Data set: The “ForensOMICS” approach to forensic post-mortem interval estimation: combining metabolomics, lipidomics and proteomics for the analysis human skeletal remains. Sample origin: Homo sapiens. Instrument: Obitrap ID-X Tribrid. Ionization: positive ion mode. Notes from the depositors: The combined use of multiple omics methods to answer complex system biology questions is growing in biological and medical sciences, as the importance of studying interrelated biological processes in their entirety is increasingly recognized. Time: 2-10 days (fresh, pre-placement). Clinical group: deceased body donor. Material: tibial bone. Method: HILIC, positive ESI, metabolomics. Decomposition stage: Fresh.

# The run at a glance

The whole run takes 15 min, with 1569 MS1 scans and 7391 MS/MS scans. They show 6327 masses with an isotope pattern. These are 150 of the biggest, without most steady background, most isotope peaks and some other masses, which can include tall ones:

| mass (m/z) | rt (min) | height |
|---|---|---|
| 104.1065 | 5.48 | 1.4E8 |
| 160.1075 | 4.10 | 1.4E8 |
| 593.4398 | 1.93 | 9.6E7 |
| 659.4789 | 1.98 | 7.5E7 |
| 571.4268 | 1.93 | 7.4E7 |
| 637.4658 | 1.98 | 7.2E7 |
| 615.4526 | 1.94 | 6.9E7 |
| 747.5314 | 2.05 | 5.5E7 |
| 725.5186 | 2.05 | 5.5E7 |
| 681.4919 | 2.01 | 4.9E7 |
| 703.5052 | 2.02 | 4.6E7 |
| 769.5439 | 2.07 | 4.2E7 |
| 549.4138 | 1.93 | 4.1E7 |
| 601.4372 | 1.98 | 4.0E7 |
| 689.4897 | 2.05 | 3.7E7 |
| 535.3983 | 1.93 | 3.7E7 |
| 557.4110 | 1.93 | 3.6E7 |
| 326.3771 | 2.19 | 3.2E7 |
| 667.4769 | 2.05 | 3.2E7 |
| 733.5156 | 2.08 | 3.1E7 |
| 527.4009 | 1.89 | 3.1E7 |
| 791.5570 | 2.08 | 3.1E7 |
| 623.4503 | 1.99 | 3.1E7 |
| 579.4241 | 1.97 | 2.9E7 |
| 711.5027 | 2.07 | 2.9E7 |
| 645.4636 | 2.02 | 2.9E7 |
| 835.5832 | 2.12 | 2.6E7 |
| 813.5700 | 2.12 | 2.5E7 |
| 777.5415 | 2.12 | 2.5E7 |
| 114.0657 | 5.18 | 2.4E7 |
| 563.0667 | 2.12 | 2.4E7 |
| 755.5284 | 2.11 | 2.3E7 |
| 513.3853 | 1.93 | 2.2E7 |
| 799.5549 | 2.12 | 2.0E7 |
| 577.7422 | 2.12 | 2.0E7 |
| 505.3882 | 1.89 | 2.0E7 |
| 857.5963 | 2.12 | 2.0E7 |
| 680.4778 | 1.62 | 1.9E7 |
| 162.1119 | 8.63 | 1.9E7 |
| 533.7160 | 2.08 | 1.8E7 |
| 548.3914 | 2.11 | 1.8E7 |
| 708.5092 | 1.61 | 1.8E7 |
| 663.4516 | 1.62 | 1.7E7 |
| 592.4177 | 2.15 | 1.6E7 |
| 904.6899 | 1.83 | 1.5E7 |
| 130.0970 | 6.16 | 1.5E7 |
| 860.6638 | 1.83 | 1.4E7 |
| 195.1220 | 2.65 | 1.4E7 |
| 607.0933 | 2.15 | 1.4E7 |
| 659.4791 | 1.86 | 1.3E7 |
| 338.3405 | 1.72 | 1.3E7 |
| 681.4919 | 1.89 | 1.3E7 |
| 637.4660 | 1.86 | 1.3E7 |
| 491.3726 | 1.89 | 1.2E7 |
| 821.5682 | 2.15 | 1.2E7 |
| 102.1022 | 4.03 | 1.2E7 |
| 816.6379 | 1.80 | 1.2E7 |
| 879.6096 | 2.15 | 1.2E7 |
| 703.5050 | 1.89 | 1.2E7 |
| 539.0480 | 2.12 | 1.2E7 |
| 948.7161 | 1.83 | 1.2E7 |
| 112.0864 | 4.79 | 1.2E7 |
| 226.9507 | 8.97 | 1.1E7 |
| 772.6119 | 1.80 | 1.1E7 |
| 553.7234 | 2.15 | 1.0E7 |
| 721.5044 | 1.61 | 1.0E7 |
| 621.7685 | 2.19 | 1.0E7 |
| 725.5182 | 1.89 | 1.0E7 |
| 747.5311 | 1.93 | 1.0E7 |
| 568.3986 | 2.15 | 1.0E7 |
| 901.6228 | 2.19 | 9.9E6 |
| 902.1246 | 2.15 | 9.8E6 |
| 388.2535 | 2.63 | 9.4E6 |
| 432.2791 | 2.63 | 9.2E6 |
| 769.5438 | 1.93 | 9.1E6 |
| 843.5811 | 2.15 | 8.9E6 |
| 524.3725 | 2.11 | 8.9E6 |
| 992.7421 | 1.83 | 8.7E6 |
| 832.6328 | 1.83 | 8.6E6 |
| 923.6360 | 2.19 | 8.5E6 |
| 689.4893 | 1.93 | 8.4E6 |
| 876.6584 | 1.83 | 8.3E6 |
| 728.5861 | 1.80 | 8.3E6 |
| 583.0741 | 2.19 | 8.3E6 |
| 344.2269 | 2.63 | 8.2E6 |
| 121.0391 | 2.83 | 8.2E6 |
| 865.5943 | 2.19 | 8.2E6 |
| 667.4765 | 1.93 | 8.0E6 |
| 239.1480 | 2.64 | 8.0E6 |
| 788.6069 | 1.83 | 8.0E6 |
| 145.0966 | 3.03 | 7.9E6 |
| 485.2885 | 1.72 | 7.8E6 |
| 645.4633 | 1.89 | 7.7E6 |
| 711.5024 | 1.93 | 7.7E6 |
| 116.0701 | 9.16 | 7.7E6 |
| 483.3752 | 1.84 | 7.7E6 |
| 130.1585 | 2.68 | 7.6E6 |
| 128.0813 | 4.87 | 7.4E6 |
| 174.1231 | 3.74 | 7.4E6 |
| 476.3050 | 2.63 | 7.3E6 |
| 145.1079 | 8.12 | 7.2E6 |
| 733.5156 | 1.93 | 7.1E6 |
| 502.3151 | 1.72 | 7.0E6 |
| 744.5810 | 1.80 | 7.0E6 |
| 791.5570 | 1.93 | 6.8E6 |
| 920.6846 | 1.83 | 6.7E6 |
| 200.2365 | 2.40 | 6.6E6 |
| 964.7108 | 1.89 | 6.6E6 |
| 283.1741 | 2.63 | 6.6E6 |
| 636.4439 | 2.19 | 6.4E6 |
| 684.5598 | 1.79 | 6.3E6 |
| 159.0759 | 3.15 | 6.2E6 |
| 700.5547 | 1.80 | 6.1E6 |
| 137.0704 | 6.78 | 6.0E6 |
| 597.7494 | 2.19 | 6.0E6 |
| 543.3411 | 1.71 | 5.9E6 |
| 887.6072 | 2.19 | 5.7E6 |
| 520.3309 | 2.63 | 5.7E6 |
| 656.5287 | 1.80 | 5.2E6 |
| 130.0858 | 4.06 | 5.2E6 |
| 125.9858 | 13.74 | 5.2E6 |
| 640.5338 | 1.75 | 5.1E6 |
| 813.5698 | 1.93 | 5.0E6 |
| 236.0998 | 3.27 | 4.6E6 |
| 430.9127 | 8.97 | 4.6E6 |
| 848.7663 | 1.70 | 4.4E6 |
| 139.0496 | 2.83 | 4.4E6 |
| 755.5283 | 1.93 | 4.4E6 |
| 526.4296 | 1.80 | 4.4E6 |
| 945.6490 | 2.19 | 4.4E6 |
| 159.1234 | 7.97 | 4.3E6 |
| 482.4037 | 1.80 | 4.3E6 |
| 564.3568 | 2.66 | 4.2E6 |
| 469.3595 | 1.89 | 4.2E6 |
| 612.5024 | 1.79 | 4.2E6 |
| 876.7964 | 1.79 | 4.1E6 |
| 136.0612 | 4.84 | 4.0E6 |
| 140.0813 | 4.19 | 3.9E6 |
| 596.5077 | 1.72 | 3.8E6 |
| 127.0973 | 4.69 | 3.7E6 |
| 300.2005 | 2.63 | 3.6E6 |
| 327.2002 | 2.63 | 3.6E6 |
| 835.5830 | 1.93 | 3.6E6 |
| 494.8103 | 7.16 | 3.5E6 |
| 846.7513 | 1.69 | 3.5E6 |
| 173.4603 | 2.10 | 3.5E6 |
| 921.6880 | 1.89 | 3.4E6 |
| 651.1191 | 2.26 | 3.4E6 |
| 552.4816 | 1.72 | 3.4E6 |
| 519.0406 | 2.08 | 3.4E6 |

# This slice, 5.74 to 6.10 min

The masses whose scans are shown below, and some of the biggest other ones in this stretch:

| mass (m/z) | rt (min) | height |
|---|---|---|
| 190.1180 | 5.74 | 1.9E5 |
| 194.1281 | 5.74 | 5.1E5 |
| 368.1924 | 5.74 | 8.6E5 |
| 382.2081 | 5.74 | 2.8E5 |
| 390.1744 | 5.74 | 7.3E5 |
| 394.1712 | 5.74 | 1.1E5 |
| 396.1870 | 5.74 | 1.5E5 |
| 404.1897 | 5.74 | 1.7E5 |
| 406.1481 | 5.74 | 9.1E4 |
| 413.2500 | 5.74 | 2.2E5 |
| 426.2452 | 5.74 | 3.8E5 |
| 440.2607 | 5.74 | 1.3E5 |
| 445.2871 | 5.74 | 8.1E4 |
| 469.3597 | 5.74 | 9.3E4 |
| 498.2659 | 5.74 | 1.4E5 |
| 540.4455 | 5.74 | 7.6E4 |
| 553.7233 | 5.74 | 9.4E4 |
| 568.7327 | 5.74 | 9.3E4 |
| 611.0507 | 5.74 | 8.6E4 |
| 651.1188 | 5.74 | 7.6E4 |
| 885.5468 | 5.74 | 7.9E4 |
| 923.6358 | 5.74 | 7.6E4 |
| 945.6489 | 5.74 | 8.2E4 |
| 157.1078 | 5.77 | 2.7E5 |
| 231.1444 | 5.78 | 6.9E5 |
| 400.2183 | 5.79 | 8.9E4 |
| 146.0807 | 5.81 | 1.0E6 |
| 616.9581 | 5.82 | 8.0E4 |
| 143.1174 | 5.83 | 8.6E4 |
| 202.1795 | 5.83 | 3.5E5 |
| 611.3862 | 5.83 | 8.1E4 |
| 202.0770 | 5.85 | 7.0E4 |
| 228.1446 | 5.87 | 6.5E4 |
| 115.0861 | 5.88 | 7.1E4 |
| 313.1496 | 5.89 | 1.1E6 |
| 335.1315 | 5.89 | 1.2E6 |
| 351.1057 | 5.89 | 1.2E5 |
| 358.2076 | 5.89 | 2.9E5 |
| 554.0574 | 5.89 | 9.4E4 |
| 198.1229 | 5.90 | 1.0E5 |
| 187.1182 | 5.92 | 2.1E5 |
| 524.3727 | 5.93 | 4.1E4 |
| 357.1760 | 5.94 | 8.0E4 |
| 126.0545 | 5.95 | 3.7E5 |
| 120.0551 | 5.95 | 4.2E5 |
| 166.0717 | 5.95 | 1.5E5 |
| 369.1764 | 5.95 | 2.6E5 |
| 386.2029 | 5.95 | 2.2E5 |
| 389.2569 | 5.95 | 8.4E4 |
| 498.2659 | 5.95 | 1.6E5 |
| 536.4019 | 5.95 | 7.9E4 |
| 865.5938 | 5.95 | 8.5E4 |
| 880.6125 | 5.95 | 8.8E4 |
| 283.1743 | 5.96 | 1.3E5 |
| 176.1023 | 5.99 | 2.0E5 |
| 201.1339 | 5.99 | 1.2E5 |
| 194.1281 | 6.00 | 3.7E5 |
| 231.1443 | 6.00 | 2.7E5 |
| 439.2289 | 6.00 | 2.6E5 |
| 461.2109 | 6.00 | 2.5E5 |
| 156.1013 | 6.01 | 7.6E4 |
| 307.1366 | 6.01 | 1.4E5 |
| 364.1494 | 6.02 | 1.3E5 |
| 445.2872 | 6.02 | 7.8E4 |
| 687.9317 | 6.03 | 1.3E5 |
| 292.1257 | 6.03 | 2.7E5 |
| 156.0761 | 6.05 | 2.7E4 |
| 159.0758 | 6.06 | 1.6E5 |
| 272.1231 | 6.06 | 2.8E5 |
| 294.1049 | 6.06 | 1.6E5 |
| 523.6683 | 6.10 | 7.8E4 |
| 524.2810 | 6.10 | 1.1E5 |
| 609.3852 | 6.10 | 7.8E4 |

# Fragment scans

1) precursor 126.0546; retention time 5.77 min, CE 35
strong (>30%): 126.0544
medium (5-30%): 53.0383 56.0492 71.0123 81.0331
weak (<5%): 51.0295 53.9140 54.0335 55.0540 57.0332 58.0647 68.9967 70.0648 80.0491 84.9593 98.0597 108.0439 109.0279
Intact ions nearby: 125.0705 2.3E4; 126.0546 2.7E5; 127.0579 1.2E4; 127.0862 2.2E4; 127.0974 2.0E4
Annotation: Composition C6H8NO2+; not identified further.
Assigned peaks:
126.0544 precursor
109.0279 C6H5O2+ (NH3 lost)
108.0439 C6H6NO+ (H2O lost)
98.0597 C5H8NO+ (CO lost)
81.0331 C5H5O+ (CH3NO lost)
80.0491 C5H6N+ (CH2O2 lost)
71.0123 C3H3O2+ (C3H5N lost)
70.0648 C4H8N+ (C2O2 lost)
68.9967 C3HO2+ (C3H7N lost)
57.0332 C3H5O+ (C3H3NO lost)
56.0492 C3H6N+ (C3H2O2 lost)
55.0540 C4H7+ (C2HNO2 lost)
54.0335 C3H4N+ (C3H4O2 lost)
53.0383 C4H5+ (C2H3NO2 lost)

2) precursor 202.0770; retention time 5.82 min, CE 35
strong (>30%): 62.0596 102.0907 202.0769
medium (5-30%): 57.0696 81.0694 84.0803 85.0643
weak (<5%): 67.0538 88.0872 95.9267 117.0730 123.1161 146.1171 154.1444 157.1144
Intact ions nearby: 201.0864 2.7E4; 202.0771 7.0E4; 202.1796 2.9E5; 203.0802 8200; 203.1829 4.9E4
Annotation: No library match. No confident formula. The spectrum may be mixed.

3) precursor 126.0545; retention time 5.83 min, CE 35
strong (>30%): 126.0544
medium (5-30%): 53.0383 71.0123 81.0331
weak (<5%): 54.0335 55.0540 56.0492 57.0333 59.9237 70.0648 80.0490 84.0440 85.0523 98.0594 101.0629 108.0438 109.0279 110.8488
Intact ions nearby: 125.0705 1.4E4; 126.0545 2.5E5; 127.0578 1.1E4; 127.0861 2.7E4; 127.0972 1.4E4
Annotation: Composition C6H8NO2+; not identified further. May be an in-source fragment.
Assigned peaks:
126.0544 precursor
109.0279 C6H5O2+ (NH3 lost)
108.0438 C6H6NO+ (H2O lost)
98.0594 C5H8NO+ (CO lost)
84.0440 C4H6NO+ (C2H2O lost)
81.0331 C5H5O+ (CH3NO lost)
80.0490 C5H6N+ (CH2O2 lost)
71.0123 C3H3O2+ (C3H5N lost)
70.0648 C4H8N+ (C2O2 lost)
57.0333 C3H5O+ (C3H3NO lost)
56.0492 C3H6N+ (C3H2O2 lost)
55.0540 C4H7+ (C2HNO2 lost)
54.0335 C3H4N+ (C3H4O2 lost)
53.0383 C4H5+ (C2H3NO2 lost)

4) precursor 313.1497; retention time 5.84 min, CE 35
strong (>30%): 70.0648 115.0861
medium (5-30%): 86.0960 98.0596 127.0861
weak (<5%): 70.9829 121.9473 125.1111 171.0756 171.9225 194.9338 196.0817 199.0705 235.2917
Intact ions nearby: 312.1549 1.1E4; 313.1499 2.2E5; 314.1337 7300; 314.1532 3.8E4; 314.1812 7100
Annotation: Ion C13H21N4O5+, likely [M+H]+ of C13H20N4O5; structure open.
Assigned peaks:
199.0705 C8H11N2O4+
171.0756 C7H11N2O3+
127.0861 C6H11N2O+
115.0861 C5H11N2O+
98.0596 C5H8NO+
86.0960 C5H12N+
70.0648 C4H8N+

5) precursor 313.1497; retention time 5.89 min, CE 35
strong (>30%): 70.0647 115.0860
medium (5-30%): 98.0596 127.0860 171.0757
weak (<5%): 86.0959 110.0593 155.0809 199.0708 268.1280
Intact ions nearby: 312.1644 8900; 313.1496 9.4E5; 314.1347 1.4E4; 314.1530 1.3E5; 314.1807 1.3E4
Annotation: Ion C13H21N4O5+, likely [M+H]+ of C13H20N4O5; structure open.
Assigned peaks:
171.0757 C7H11N2O3+
127.0860 C6H11N2O+
115.0860 C5H11N2O+
98.0596 C5H8NO+
70.0647 C4H8N+

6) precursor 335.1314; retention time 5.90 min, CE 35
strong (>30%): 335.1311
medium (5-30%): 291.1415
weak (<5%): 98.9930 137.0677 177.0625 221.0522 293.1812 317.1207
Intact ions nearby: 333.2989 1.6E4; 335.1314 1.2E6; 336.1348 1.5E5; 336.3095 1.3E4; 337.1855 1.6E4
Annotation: Elutes with scan 4, and together they fit one molecule, C13H20N4O5, as [M+H]+ there and [M+Na]+ here. The ion is then C13H20N4NaO5+.
Assigned peaks:
335.1311 precursor
317.1207 C13H18N4NaO4+ (H2O lost)
291.1415 C12H20N4NaO3+ (CO2 lost)
221.0522 C8H10N2NaO4+
177.0625 C7H10N2NaO2+
137.0677 C5H10N2NaO+

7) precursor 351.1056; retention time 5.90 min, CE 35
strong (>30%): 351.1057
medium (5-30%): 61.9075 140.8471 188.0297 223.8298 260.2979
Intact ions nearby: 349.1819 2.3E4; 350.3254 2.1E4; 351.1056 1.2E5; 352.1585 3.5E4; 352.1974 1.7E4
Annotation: Comes out with scan 4, and the two masses fit one molecule, C13H20N4O5, as [M+H]+ there and [M+K]+ here. That would make the ion C13H20KN4O5+.

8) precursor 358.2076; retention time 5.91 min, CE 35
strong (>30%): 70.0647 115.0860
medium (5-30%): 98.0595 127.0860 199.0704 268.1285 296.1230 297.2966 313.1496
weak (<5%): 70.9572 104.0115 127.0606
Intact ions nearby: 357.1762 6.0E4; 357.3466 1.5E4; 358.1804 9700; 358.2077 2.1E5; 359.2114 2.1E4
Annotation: Tentative composition C15H28N5O5+. A better scan would help confirm this.
Assigned peaks:
313.1496 C13H21N4O5+ (C2H7N lost)
268.1285 C12H18N3O4+ (C3H10N2O lost)
199.0704 C8H11N2O4+
127.0860 C6H11N2O+
115.0860 C5H11N2O+
98.0595 C5H8NO+
70.0647 C4H8N+

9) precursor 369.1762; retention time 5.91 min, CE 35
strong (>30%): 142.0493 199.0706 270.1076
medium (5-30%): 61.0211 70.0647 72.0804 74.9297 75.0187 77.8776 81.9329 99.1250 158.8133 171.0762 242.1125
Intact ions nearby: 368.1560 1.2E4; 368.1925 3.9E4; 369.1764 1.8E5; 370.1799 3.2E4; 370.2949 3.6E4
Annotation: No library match. No confident formula.

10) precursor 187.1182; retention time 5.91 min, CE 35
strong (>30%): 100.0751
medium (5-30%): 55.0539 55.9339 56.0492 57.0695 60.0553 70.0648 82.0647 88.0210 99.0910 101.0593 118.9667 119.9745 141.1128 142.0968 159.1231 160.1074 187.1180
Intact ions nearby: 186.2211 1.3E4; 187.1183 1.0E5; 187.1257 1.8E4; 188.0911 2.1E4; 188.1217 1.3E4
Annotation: Composition C7H15N4O2+; not identified further.
Assigned peaks:
187.1180 precursor
160.1074 C6H14N3O2+ (HCN lost)
159.1231 C6H15N4O+ (CO lost)
142.0968 C6H12N3O+ (CH3NO lost)
141.1128 C6H13N4+ (CH2O2 lost)
101.0593 C5H9O2+ (C2H6N4 lost)
100.0751 C5H10NO+ (C2H5N3O lost)
99.0910 C5H11N2+ (C2H4N2O2 lost)
82.0647 C5H8N+
70.0648 C4H8N+
57.0695 C4H9+
56.0492 C3H6N+
55.0539 C4H7+

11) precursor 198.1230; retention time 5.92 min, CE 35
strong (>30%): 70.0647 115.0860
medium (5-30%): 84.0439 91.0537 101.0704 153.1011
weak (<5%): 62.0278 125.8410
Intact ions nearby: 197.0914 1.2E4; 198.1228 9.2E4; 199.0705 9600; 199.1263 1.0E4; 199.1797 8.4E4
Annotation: Composition C9H16N3O2+; not identified further. Likely class: Carboxylic acids and derivatives.
Assigned peaks:
153.1011 C8H13N2O+ (CH3NO lost)
115.0860 C5H11N2O+ (C4H5NO lost)
101.0704 C4H9N2O+ (C5H7NO lost)
91.0537 C7H7+
84.0439 C4H6NO+
70.0647 C4H8N+

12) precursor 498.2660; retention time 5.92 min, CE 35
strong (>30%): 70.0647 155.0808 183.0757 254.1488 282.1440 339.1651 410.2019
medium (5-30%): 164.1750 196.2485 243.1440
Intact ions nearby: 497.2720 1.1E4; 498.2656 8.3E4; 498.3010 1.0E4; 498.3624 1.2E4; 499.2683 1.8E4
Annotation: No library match. No confident formula.

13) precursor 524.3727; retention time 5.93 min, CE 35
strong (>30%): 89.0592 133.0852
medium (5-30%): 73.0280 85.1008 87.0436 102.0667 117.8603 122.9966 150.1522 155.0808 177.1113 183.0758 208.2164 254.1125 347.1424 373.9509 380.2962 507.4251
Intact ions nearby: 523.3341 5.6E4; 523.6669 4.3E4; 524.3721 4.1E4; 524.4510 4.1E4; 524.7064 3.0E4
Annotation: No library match. No confident formula. The spectrum may be mixed.

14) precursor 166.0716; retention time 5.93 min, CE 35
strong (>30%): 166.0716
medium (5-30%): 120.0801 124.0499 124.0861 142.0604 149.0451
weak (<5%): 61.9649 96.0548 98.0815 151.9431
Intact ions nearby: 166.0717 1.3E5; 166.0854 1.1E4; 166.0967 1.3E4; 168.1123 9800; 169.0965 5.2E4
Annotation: Ion C6H8N5O+, likely [M+H]+ of C6H7N5O; structure open.
Assigned peaks:
166.0716 precursor
149.0451 C6H5N4O+ (NH3 lost)
124.0499 C5H6N3O+ (CH2N2 lost)
96.0548 C4H6N3+ (C2H2N2O lost)
Structure candidates for C6H7N5O [M+H]+, most likely first:
7-MeG, Cn1cnc2nc(N)nc(O)c21 0.48
9-Methylguanine, Cn1cnc2c(O)nc(N)nc21 0.09
something else 0.43

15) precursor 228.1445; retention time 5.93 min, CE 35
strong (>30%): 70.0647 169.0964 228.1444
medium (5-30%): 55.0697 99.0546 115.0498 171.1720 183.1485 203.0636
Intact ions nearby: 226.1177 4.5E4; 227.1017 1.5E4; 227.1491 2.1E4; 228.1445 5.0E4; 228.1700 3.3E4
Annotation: Composition C9H18N5O2+; not identified further. Another ion of the same compound would help confirm this.
Assigned peaks:
228.1444 precursor
169.0964 C8H13N2O2+ (CH5N3 lost)
115.0498 C4H7N2O2+
99.0546 C4H7N2O+
70.0647 C4H8N+

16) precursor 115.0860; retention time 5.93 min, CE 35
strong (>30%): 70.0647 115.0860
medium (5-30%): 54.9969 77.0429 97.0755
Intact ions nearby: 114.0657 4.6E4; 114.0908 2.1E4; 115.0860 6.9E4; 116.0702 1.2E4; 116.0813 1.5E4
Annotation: Elutes with scan 4, which has this ion among its fragments, so it may be a piece broken off in the ion source. From this scan alone: Composition C5H11N2O+; not identified further.
Assigned peaks:
115.0860 precursor
97.0755 C5H9N2+ (H2O lost)
70.0647 C4H8N+ (CH3NO lost)

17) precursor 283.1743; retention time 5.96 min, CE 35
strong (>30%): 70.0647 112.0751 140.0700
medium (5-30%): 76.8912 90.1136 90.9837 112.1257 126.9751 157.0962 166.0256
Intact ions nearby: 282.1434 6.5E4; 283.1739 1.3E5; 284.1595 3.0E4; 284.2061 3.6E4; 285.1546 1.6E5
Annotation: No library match. No confident formula.

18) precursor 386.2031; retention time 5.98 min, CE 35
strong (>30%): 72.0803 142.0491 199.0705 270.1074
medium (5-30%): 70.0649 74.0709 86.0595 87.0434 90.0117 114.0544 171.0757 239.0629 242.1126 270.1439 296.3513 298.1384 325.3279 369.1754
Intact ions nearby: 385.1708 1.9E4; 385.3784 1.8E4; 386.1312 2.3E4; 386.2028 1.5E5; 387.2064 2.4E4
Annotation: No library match. No confident formula.

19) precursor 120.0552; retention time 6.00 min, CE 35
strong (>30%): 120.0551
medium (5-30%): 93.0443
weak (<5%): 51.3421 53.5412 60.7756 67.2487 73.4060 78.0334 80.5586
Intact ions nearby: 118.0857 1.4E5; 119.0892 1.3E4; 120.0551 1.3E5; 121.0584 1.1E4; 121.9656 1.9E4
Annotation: Ion C6H6N3+, likely [M+H]+ of C6H5N3; structure open.

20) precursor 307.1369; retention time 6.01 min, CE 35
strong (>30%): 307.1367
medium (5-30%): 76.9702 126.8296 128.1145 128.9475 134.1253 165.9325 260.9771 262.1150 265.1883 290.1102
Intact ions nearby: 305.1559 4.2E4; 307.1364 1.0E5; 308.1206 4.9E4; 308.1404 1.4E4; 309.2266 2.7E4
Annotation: Composition C12H20N4NaO4+; not identified further. Another ion of the same compound would help confirm this.

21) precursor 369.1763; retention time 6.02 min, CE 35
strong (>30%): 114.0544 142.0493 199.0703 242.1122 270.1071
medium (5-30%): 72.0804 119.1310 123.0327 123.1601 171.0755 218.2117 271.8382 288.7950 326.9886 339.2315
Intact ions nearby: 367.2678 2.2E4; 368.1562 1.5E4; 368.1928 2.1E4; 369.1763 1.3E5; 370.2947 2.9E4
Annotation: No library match. No confident formula.

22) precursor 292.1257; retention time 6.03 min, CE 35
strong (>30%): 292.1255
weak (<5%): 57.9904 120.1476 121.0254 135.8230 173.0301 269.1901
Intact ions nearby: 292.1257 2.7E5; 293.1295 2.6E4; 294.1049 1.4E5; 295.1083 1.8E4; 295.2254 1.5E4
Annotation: Composition C12H19N3NaO4+; not identified further. Another ion of the same compound would help confirm this.

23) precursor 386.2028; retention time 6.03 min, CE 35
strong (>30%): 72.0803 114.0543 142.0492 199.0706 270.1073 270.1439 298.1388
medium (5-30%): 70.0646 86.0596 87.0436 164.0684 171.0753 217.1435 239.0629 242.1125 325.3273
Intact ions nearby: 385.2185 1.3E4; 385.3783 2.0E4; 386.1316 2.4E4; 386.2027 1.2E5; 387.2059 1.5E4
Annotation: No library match. No confident formula.

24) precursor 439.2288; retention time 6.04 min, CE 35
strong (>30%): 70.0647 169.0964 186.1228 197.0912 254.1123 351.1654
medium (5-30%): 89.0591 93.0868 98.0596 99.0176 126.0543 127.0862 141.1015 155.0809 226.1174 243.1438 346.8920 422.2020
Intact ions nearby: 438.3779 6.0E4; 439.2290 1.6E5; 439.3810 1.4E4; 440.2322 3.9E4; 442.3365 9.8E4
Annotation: Ion C19H31N6O6+, likely [M+H]+ of C19H30N6O6; structure open.
Assigned peaks:
422.2020 C19H28N5O6+ (NH3 lost)
254.1123 C11H16N3O4+
243.1438 C10H19N4O3+
226.1174 C10H16N3O3+
197.0912 C9H13N2O3+
186.1228 C8H16N3O2+
169.0964 C8H13N2O2+
155.0809 C7H11N2O2+
141.1015 C7H13N2O+
127.0862 C6H11N2O+
126.0543 C6H8NO2+
99.0176 C3H3N2O2+
98.0596 C5H8NO+
89.0591 C4H9O2+
70.0647 C4H8N+
Structure candidates for C19H30N6O6 [M+H]+, most likely first:
CC(NC(=O)C1CCCN1C(=O)CNC(=O)C(C)NC(=O)C1CCCN1C=O)C(N)=O (in silico) 0.22
something else 0.78

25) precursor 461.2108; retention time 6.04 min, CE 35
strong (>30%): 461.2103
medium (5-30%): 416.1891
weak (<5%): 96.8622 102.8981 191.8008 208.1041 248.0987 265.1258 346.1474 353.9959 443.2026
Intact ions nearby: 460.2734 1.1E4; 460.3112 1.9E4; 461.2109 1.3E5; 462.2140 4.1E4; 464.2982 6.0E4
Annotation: Appears at about the same time as scan 24, and the two masses fit one molecule, C19H30N6O6, as [M+H]+ there and [M+Na]+ here. The ion is then C19H30N6NaO6+.
Assigned peaks:
461.2103 precursor
416.1891 C18H27N5NaO5+ (CH3NO lost)
346.1474 C14H21N5NaO4+
265.1258 C10H18N4NaO3+
248.0987 C10H15N3NaO3+
208.1041 C8H15N3NaO2+

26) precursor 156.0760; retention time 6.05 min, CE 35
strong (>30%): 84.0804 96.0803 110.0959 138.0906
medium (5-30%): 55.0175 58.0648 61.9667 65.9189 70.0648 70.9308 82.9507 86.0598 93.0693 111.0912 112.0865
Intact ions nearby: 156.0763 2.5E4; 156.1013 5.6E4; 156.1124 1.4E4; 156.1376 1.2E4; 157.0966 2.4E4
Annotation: Composition C6H10N3O2+; not identified further. A better scan would help confirm this. Much of the strong signal is not assigned to this ion. The spectrum may be mixed.

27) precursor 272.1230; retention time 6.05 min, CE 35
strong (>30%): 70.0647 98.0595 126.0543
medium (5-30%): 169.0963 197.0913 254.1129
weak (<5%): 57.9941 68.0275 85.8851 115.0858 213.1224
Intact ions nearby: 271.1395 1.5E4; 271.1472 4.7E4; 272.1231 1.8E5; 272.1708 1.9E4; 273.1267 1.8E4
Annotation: Ion C11H18N3O5+, likely [M+H]+ of C11H17N3O5; structure open.
Assigned peaks:
254.1129 C11H16N3O4+ (H2O lost)
213.1224 C10H17N2O3+ (CHNO2 lost)
197.0913 C9H13N2O3+ (C2H5NO2 lost)
169.0963 C8H13N2O2+
126.0543 C6H8NO2+
98.0595 C5H8NO+
70.0647 C4H8N+
Structure candidates for C11H17N3O5 [M+H]+, most likely first:
CC(NC(=O)C1CCCN1C=O)C(=O)NCC(=O)O (in silico) 0.21
something else 0.79

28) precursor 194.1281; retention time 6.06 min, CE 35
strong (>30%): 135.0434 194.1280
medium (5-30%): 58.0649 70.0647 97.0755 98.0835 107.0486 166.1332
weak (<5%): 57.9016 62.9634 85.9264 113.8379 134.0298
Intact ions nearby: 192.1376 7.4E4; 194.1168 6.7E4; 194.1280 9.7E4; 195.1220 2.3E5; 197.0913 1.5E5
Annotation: Composition C10H16N3O+; not identified further.
Assigned peaks:
194.1280 precursor
166.1332 C9H16N3+ (CO lost)
107.0486 C7H7O+ (C3H9N3 lost)
97.0755 C5H9N2+ (C5H7NO lost)
70.0647 C4H8N+
58.0649 C3H8N+

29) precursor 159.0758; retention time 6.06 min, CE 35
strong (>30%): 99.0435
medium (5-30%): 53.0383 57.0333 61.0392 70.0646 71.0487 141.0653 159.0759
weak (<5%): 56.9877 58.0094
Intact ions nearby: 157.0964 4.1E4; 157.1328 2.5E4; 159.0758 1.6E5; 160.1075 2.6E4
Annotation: Ion C6H11N2O3+, likely [M+H]+ of C6H10N2O3; structure open.
Assigned peaks:
159.0759 precursor
141.0653 C6H9N2O2+ (H2O lost)
99.0435 C5H7O2+ (CH4N2O lost)
71.0487 C4H7O+ (C2H4N2O2 lost)
70.0646 C4H8N+ (C2H3NO3 lost)
57.0333 C3H5O+
53.0383 C4H5+
Structure candidates for C6H10N2O3 [M+H]+, most likely first:
N-carbamoyl-4-oxopentanamide, CC(=O)CCC(=O)NC(N)=O 0.13
something else 0.87

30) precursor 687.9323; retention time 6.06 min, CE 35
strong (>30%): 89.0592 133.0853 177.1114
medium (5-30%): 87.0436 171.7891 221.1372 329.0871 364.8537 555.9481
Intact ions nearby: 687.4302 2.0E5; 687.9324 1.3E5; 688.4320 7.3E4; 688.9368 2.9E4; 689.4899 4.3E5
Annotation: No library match. No confident formula. The spectrum may be mixed.

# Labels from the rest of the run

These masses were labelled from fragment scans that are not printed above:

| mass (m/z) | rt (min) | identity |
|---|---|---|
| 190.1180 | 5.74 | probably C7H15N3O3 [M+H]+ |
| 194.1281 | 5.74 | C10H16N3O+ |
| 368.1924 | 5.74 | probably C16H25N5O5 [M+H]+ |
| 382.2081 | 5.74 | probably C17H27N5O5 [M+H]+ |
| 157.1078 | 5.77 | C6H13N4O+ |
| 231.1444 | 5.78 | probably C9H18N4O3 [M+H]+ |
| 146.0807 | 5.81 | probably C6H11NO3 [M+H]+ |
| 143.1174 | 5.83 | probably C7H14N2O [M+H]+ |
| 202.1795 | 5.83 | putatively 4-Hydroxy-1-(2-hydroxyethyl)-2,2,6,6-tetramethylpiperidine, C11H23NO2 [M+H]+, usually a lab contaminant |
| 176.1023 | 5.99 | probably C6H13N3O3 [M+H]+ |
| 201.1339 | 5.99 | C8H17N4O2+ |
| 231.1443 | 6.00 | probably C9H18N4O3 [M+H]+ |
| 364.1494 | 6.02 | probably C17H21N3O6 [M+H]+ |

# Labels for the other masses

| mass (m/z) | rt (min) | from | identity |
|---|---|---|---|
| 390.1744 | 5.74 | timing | probably [M+Na]+ of the molecule that gives 368.1924 (C16H25N5O5) |
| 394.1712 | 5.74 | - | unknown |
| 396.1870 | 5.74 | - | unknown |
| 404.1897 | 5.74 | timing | probably [M+Na]+ of the molecule that gives 382.2081 (C17H27N5O5) |
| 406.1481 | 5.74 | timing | probably [M+K]+ of the molecule that gives 368.1924 (C16H25N5O5) |
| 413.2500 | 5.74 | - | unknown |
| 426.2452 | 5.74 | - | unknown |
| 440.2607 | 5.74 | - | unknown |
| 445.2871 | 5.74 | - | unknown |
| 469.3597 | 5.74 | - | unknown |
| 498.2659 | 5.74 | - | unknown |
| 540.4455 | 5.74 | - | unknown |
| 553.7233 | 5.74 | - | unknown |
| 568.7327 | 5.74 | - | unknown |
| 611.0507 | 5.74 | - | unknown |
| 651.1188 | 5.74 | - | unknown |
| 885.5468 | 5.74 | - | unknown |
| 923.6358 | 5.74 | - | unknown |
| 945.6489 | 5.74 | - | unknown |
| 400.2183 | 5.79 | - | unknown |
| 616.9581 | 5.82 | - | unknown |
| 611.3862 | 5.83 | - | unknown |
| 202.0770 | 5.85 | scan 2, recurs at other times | unknown (perhaps background, or a peak's tail) |
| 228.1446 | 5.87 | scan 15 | probably C9H18N5O2+ |
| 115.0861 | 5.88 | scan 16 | C5H11N2O+ |
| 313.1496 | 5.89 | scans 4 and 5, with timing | probably [M+H]+ of the molecule that gives 335.1315 (C13H20N4O5) |
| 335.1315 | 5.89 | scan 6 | probably C13H20N4O5 [M+Na]+ |
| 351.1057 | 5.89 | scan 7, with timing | probably [M+K]+ of the molecule that gives 335.1315 (C13H20N4O5) |
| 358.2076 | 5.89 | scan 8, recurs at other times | tentatively C15H28N5O5+ (perhaps background, or a peak's tail) |
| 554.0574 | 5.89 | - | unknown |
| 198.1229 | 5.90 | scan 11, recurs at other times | C9H16N3O2+ (perhaps background, or a peak's tail) |
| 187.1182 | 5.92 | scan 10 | C7H15N4O2+ |
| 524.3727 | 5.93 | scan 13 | unknown |
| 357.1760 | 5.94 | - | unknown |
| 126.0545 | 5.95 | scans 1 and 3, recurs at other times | C6H8NO2+ (perhaps background, or a peak's tail) |
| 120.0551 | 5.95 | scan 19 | probably C6H5N3 [M+H]+ |
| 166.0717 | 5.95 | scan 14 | probably C6H7N5O [M+H]+ |
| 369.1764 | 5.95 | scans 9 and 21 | unknown |
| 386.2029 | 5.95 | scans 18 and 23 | unknown |
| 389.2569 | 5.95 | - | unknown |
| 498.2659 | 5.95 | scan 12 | unknown |
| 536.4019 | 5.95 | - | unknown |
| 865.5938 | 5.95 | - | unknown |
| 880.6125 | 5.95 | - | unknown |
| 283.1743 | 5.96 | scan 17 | unknown |
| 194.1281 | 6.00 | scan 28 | C10H16N3O+ |
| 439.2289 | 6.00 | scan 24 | probably C19H30N6O6 [M+H]+ |
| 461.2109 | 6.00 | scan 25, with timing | probably [M+Na]+ of the molecule that gives 439.2289 (C19H30N6O6) |
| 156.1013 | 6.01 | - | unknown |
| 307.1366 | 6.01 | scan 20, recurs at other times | probably C12H20N4NaO4+ (perhaps background, or a peak's tail) |
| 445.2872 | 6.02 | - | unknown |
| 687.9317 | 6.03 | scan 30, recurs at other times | unknown (perhaps background, or a peak's tail) |
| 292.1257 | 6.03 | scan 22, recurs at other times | probably C12H19N3NaO4+ (perhaps background, or a peak's tail) |
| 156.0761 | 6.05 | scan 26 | probably C6H10N3O2+ (the spectrum may be mixed) |
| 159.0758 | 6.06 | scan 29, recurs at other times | probably C6H10N2O3 [M+H]+ (perhaps background, or a peak's tail) |
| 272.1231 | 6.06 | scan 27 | probably C11H17N3O5 [M+H]+ |
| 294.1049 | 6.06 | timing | probably [M+Na]+ of the molecule that gives 272.1231 (C11H17N3O5) |
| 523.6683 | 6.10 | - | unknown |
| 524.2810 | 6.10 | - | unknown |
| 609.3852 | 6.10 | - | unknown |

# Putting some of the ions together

- At 5.74 min, 3 masses probably come from one molecule, C16H25N5O5: 368.1924 [M+H]+, 390.1744 [M+Na]+ and 406.1481 [M+K]+.
- At 5.74 min, 2 masses probably come from one molecule, C17H27N5O5: 382.2081 [M+H]+ and 404.1897 [M+Na]+.
- At 5.89 min, 3 masses probably come from one molecule, C13H20N4O5: 335.1315 [M+Na]+, 313.1496 [M+H]+ and 351.1057 [M+K]+.
- At 6.00 min, 2 masses probably come from one molecule, C19H30N6O6: 439.2289 [M+H]+ and 461.2109 [M+Na]+.
- At 6.06 min, 2 masses probably come from one molecule, C11H17N3O5: 272.1231 [M+H]+ and 294.1049 [M+Na]+.